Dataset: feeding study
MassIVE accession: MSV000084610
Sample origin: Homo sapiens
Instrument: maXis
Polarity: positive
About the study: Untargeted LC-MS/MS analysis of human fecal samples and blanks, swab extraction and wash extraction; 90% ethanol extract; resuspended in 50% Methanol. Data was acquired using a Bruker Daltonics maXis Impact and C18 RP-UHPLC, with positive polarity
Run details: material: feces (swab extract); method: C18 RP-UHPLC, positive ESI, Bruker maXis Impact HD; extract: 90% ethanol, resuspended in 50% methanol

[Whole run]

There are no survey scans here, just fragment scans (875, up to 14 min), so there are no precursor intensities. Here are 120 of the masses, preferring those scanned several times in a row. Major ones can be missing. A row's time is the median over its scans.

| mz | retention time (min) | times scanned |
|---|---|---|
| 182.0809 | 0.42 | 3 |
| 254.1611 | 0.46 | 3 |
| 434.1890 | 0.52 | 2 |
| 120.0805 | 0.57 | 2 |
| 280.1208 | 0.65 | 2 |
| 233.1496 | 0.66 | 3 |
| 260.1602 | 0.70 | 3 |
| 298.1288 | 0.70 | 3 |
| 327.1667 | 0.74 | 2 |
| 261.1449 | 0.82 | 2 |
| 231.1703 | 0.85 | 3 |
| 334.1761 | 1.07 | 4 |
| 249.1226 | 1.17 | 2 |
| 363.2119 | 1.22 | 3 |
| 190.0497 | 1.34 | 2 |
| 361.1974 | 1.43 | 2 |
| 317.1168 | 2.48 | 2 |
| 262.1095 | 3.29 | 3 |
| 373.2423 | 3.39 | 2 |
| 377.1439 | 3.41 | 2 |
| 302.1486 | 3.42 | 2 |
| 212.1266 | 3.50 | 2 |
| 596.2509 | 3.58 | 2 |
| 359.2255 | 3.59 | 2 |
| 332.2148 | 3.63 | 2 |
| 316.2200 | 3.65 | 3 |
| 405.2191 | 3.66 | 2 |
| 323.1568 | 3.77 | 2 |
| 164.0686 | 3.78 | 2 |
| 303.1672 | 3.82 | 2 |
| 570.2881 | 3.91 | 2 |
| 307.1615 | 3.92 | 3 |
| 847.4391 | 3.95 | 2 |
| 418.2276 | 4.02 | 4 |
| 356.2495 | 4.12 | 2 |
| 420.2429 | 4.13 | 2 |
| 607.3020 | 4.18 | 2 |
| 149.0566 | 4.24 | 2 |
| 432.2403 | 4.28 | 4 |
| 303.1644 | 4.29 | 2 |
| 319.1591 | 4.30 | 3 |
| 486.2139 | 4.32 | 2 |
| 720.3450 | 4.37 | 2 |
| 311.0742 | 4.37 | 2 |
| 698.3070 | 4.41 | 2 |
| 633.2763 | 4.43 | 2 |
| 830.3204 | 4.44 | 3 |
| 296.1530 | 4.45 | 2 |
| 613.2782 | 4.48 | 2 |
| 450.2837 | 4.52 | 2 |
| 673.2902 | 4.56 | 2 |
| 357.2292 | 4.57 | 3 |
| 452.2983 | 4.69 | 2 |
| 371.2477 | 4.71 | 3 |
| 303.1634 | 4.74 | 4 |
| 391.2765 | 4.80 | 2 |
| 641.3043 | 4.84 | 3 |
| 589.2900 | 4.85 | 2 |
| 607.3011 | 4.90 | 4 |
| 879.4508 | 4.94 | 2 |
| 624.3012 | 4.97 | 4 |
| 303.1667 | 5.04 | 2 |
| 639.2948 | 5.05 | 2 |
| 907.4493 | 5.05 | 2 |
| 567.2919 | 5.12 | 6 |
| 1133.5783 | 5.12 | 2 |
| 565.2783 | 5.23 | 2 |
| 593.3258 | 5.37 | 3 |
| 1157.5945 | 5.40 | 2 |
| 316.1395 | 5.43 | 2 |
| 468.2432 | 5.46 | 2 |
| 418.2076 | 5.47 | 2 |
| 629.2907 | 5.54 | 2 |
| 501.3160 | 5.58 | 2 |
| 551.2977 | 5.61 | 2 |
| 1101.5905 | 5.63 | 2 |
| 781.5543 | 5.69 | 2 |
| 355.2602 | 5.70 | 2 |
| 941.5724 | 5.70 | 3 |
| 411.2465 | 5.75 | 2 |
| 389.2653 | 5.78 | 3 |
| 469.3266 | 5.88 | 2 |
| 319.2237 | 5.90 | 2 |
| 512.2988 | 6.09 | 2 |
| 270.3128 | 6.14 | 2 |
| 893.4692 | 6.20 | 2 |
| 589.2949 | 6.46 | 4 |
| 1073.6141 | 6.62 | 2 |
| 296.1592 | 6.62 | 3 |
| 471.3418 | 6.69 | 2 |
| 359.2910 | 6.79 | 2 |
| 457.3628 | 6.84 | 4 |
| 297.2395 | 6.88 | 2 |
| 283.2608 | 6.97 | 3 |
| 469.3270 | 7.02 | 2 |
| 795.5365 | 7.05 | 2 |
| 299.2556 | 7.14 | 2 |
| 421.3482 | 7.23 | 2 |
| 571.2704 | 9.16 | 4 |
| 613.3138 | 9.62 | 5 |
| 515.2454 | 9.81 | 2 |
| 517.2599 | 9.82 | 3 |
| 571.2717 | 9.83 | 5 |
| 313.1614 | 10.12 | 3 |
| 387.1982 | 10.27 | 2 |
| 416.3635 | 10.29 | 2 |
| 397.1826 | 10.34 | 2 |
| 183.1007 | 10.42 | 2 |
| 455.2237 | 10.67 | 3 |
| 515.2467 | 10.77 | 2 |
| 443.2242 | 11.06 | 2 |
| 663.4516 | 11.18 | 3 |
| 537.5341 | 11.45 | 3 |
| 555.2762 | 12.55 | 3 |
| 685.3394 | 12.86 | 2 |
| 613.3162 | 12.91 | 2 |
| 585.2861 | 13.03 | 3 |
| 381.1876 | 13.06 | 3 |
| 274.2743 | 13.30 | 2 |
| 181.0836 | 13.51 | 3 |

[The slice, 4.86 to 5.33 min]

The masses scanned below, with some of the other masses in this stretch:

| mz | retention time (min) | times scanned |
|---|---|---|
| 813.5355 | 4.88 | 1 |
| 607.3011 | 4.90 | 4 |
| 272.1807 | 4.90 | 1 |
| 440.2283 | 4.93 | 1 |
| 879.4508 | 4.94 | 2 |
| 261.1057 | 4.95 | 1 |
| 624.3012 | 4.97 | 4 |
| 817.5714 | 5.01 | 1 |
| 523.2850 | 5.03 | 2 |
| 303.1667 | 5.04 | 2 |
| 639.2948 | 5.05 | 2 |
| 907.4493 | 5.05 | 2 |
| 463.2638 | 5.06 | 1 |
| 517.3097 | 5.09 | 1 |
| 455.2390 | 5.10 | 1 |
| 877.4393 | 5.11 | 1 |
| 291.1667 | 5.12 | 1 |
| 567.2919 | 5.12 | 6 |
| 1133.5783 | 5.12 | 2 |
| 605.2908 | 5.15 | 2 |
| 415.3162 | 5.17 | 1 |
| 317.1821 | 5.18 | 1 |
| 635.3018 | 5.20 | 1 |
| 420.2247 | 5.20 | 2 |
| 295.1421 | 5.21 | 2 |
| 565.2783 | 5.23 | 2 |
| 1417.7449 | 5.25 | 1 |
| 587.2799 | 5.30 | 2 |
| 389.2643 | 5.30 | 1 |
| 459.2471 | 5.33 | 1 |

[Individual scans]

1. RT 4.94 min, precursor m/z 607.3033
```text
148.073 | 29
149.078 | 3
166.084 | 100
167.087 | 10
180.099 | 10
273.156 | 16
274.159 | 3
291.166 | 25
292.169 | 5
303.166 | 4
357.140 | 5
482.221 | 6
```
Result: Ion C33H43N4O7+, likely [M+H]+ of C33H42N4O7; structure open. A better scan would help confirm this.
Peak assignments: m/z 482.221 C26H32N3O6+

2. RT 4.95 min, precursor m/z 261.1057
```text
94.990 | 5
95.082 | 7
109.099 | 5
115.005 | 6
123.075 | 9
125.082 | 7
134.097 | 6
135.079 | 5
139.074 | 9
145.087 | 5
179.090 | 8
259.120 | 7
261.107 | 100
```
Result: Tentative composition C13H18NaO4+. This ion alone may not settle the call.

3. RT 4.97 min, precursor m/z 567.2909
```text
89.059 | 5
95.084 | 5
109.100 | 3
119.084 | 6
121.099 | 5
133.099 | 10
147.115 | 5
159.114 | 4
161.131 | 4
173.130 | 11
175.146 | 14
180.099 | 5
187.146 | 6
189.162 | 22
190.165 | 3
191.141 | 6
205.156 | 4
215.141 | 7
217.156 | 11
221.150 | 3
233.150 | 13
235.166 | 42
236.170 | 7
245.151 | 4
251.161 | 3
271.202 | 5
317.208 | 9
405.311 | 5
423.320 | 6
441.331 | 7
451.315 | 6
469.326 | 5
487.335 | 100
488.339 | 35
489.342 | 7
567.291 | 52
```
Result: Tentative composition C28H48NaO8S+. A better scan would help confirm this.
Peak assignments: m/z 441.331 C27H46NaO3+; m/z 451.315 C25H48NaO3S+; m/z 469.326 C28H46NaO4+ loss of H2O4S; m/z 487.335 C28H48NaO5+ loss of SO3; m/z 567.291 precursor

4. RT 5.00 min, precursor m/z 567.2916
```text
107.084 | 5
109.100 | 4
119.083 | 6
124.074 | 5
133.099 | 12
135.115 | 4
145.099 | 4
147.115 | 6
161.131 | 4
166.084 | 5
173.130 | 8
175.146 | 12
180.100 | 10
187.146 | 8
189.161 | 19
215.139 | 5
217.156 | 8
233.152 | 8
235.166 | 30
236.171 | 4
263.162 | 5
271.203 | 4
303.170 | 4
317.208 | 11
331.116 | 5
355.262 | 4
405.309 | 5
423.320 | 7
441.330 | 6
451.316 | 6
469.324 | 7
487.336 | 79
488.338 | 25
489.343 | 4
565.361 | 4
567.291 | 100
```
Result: Tentative composition C28H48NaO8S+. A better scan would help confirm this.
Peak assignments: m/z 109.100 C8H13+; m/z 161.131 C12H17+; m/z 441.330 C27H46NaO3+; m/z 469.324 C28H46NaO4+ loss of H2O4S; m/z 487.336 C28H48NaO5+ loss of SO3; m/z 567.291 precursor

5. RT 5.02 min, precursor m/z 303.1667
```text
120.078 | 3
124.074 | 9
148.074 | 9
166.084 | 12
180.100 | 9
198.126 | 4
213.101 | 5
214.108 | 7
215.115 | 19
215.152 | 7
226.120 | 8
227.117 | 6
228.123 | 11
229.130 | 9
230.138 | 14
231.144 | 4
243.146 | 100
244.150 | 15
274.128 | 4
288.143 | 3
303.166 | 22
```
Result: Ion C17H23N2O3+, likely [M+H]+ of C17H22N2O3; structure open. A better scan would help confirm this.
Candidates for C17H22N2O3 [M+H]+, with the chance of each: CCC1=C(C)C(=O)NC1=Cc1[nH]c(C)c(CCC(=O)O)c1C (0.16); CCC1=C(CC)C(=Cc2[nH]cc(CCC(=O)O)c2C)NC1=O (0.03); CCC1=C(C)C(=O)NC1=Cc1cc(C)c(CCCC(=O)O)[nH]1 (0.03); none of these (0.78)
Peak assignments: m/z 124.074 C7H10NO+; m/z 148.074 C9H10NO+; m/z 166.084 C9H12NO2+; m/z 180.100 C10H14NO2+; m/z 198.126 C14H16N+; m/z 213.101 C13H13N2O+ loss of C4H10O2; m/z 215.115 C13H15N2O+ loss of C4H8O2; m/z 215.152 C14H19N2+ loss of C3H4O3; m/z 226.120 C15H16NO+ loss of C2H7NO2; m/z 227.117 C14H15N2O+ loss of C3H8O2; m/z 229.130 C14H17N2O+ loss of C3H6O2; m/z 243.146 C15H19N2O+ loss of C2H4O2; m/z 303.166 precursor

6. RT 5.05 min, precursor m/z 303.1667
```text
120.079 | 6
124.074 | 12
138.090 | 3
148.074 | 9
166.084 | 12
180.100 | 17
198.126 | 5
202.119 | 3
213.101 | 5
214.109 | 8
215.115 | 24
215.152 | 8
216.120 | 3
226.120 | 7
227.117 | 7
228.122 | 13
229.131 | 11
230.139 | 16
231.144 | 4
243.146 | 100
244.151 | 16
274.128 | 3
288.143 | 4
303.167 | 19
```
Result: Tentatively CCC1=C(C)C(=O)NC1=Cc1[nH]c(C)c(CCC(=O)O)c1C or a related isomer (C17H22N2O3, [M+H]+). Class: Tetrapyrroles and derivatives.
Candidates for C17H22N2O3 [M+H]+, with the chance of each: CCC1=C(C)C(=O)NC1=Cc1[nH]c(C)c(CCC(=O)O)c1C (0.20); CCC1=C(CC)C(=Cc2[nH]cc(CCC(=O)O)c2C)NC1=O (0.04); CCC1=C(C)C(=O)NC1=Cc1cc(C)c(CCCC(=O)O)[nH]1 (0.03); none of these (0.73)
Peak assignments: m/z 120.079 C8H10N+; m/z 124.074 C7H10NO+; m/z 148.074 C9H10NO+; m/z 166.084 C9H12NO2+; m/z 180.100 C10H14NO2+; m/z 198.126 C14H16N+; m/z 213.101 C13H13N2O+ loss of C4H10O2; m/z 215.115 C13H15N2O+ loss of C4H8O2; m/z 215.152 C14H19N2+ loss of C3H4O3; m/z 226.120 C15H16NO+ loss of C2H7NO2; m/z 227.117 C14H15N2O+ loss of C3H8O2; m/z 229.131 C14H17N2O+ loss of C3H6O2; m/z 243.146 C15H19N2O+ loss of C2H4O2; m/z 303.167 precursor

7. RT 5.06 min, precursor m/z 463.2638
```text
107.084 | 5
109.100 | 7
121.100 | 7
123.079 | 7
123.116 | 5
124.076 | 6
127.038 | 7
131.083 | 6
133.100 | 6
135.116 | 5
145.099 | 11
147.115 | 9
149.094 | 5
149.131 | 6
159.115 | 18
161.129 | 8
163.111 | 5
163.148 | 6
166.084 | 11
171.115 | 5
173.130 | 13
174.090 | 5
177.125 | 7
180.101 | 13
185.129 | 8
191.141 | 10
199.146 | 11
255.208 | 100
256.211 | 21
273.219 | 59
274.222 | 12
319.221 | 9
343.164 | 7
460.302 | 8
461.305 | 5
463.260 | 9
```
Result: Ion formula C26H39O7+; adduct and structure open. Class: Prenol lipids.
Peak assignments: m/z 107.084 C8H11+; m/z 109.100 C8H13+; m/z 121.100 C9H13+; m/z 123.116 C9H15+; m/z 127.038 C6H7O3+; m/z 131.083 C10H11+; m/z 133.100 C10H13+; m/z 135.116 C10H15+; m/z 145.099 C11H13+; m/z 147.115 C11H15+; m/z 149.094 C10H13O+; m/z 149.131 C11H17+; m/z 159.115 C12H15+; m/z 163.111 C11H15O+; m/z 163.148 C12H19+; m/z 171.115 C13H15+; m/z 173.130 C13H17+; m/z 177.125 C12H17O+; m/z 185.129 C14H17+; m/z 191.141 C13H19O+; m/z 199.146 C15H19+; m/z 255.208 C19H27+; m/z 273.219 C19H29O+; m/z 319.221 C20H31O3+

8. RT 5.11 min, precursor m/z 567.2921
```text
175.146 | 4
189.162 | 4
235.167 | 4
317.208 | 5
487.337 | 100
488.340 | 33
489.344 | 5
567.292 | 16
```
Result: Tentative composition C28H48NaO8S+. A better scan would help confirm this.
Peak assignments: m/z 487.337 C28H48NaO5+ loss of SO3; m/z 567.292 precursor

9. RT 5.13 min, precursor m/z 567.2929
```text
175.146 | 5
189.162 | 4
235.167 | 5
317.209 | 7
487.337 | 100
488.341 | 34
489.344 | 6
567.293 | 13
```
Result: Tentative composition C28H48NaO8S+. A better scan would help confirm this.
Peak assignments: m/z 487.337 C28H48NaO5+ loss of SO3; m/z 567.293 precursor

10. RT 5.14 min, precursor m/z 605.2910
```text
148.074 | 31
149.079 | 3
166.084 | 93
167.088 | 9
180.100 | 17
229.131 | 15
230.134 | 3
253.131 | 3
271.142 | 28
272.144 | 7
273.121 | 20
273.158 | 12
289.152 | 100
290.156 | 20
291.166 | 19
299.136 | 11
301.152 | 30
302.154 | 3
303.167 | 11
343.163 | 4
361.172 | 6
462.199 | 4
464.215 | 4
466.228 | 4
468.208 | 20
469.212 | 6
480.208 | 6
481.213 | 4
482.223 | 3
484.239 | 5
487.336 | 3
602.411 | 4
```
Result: Ion C33H41N4O7+, likely [M+H]+ of C33H40N4O7; structure open. Class: Tetrapyrroles and derivatives.
Peak assignments: m/z 148.074 C9H10NO+; m/z 166.084 C9H12NO2+; m/z 180.100 C10H14NO2+; m/z 229.131 C14H17N2O+; m/z 271.142 C16H19N2O2+; m/z 273.121 C15H17N2O3+; m/z 273.158 C16H21N2O2+; m/z 289.152 C16H21N2O3+; m/z 466.228 C26H32N3O5+

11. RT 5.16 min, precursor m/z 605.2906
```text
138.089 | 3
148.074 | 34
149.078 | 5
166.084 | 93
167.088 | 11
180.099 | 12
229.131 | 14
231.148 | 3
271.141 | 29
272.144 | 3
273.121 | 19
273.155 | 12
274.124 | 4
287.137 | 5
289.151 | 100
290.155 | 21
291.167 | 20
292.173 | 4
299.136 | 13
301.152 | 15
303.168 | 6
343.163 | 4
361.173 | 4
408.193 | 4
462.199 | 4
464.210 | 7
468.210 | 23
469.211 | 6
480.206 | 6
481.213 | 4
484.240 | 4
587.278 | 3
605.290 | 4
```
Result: Ion C33H41N4O7+, likely [M+H]+ of C33H40N4O7; structure open. Class: Tetrapyrroles and derivatives.
Peak assignments: m/z 148.074 C9H10NO+; m/z 166.084 C9H12NO2+; m/z 180.099 C10H14NO2+; m/z 229.131 C14H17N2O+; m/z 273.121 C15H17N2O3+; m/z 287.137 C16H19N2O3+; m/z 464.210 C26H30N3O5+; m/z 480.206 C26H30N3O6+; m/z 605.290 precursor

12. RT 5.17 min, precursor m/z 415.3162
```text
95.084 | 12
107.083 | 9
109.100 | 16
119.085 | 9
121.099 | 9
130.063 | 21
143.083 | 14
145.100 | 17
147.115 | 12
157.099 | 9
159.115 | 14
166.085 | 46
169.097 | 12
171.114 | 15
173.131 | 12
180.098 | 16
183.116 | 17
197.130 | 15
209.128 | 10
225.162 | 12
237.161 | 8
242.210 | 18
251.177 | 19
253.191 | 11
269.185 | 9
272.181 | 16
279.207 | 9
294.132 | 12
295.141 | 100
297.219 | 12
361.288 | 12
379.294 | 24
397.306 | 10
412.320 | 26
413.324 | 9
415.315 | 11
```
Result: Tentative composition C27H43O3+. A better scan would help confirm this. Some main peaks are unassigned, so the spectrum may be mixed.

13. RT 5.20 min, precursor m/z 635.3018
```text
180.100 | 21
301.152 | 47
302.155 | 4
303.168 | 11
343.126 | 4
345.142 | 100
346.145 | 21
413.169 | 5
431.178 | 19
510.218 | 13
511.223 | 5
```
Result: Ion C34H43N4O8+, likely [M+H]+ of C34H42N4O8; structure open. Class: Tetrapyrroles and derivatives.
Peak assignments: m/z 180.100 C10H14NO2+; m/z 303.168 C17H23N2O3+

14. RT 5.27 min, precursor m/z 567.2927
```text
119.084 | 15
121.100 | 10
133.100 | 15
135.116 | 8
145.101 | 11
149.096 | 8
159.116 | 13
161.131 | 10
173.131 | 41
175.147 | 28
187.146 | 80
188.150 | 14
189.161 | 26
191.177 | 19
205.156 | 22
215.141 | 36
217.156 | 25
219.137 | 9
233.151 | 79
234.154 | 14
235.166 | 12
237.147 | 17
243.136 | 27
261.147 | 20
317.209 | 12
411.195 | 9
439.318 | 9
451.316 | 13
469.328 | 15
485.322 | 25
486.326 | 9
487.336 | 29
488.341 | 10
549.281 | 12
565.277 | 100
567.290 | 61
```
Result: Tentative composition C28H48NaO8S+. A better scan would help confirm this.
Peak assignments: m/z 119.084 C9H11+; m/z 121.100 C9H13+; m/z 133.100 C10H13+; m/z 135.116 C10H15+; m/z 145.101 C11H13+; m/z 149.096 C10H13O+; m/z 159.116 C12H15+; m/z 161.131 C12H17+; m/z 173.131 C13H17+; m/z 175.147 C13H19+; m/z 219.137 C14H19O2+; m/z 469.328 C28H46NaO4+ loss of H2O4S; m/z 485.322 C28H46NaO5+ loss of H2O3S; m/z 487.336 C28H48NaO5+ loss of SO3; m/z 549.281 C28H46NaO7S+ loss of H2O; m/z 567.290 precursor

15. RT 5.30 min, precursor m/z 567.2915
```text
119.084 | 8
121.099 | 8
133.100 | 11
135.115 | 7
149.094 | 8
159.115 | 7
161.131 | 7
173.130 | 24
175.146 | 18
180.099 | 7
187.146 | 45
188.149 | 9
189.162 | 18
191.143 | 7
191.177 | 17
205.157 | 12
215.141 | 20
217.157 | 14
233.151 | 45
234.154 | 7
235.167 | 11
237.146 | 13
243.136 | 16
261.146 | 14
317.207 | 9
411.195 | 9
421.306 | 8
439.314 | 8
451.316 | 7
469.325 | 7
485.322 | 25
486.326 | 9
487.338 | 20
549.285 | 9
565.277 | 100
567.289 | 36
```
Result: Tentative composition C28H48NaO8S+. A better scan would help confirm this.
Peak assignments: m/z 119.084 C9H11+; m/z 133.100 C10H13+; m/z 159.115 C12H15+; m/z 161.131 C12H17+; m/z 469.325 C28H46NaO4+ loss of H2O4S; m/z 485.322 C28H46NaO5+ loss of H2O3S; m/z 487.338 C28H48NaO5+ loss of SO3; m/z 549.285 C28H46NaO7S+ loss of H2O; m/z 567.289 precursor

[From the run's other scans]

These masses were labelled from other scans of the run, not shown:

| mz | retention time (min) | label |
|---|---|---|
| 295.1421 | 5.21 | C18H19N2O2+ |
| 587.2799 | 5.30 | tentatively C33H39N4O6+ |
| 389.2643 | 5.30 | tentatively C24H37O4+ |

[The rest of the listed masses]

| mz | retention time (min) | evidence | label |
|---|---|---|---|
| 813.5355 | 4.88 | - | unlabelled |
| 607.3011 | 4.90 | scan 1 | probably C33H42N4O7 [M+H]+ |
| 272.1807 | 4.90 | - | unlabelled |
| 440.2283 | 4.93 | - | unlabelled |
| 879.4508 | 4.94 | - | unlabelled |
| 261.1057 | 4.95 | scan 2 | tentatively C13H18NaO4+ |
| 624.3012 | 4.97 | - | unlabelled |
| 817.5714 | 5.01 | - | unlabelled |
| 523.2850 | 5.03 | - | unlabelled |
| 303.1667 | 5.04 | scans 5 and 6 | tentatively CCC1=C(C)C(=O)NC1=Cc1[nH]c(C)c(CCC(=O)O)c1C or an isomer, C17H22N2O3 [M+H]+ |
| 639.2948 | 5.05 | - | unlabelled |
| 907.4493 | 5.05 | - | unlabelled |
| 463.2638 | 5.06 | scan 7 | C26H39O7+ |
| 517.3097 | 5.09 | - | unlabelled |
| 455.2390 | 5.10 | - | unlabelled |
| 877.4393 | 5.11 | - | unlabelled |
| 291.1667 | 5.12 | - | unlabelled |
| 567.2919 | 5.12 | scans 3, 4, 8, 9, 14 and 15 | tentatively C28H48NaO8S+ |
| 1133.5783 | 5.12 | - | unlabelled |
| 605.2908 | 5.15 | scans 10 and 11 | probably C33H40N4O7 [M+H]+ |
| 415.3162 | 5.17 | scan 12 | tentatively C27H43O3+ (the spectrum may be mixed) |
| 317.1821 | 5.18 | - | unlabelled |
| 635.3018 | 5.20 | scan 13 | probably C34H42N4O8 [M+H]+ |
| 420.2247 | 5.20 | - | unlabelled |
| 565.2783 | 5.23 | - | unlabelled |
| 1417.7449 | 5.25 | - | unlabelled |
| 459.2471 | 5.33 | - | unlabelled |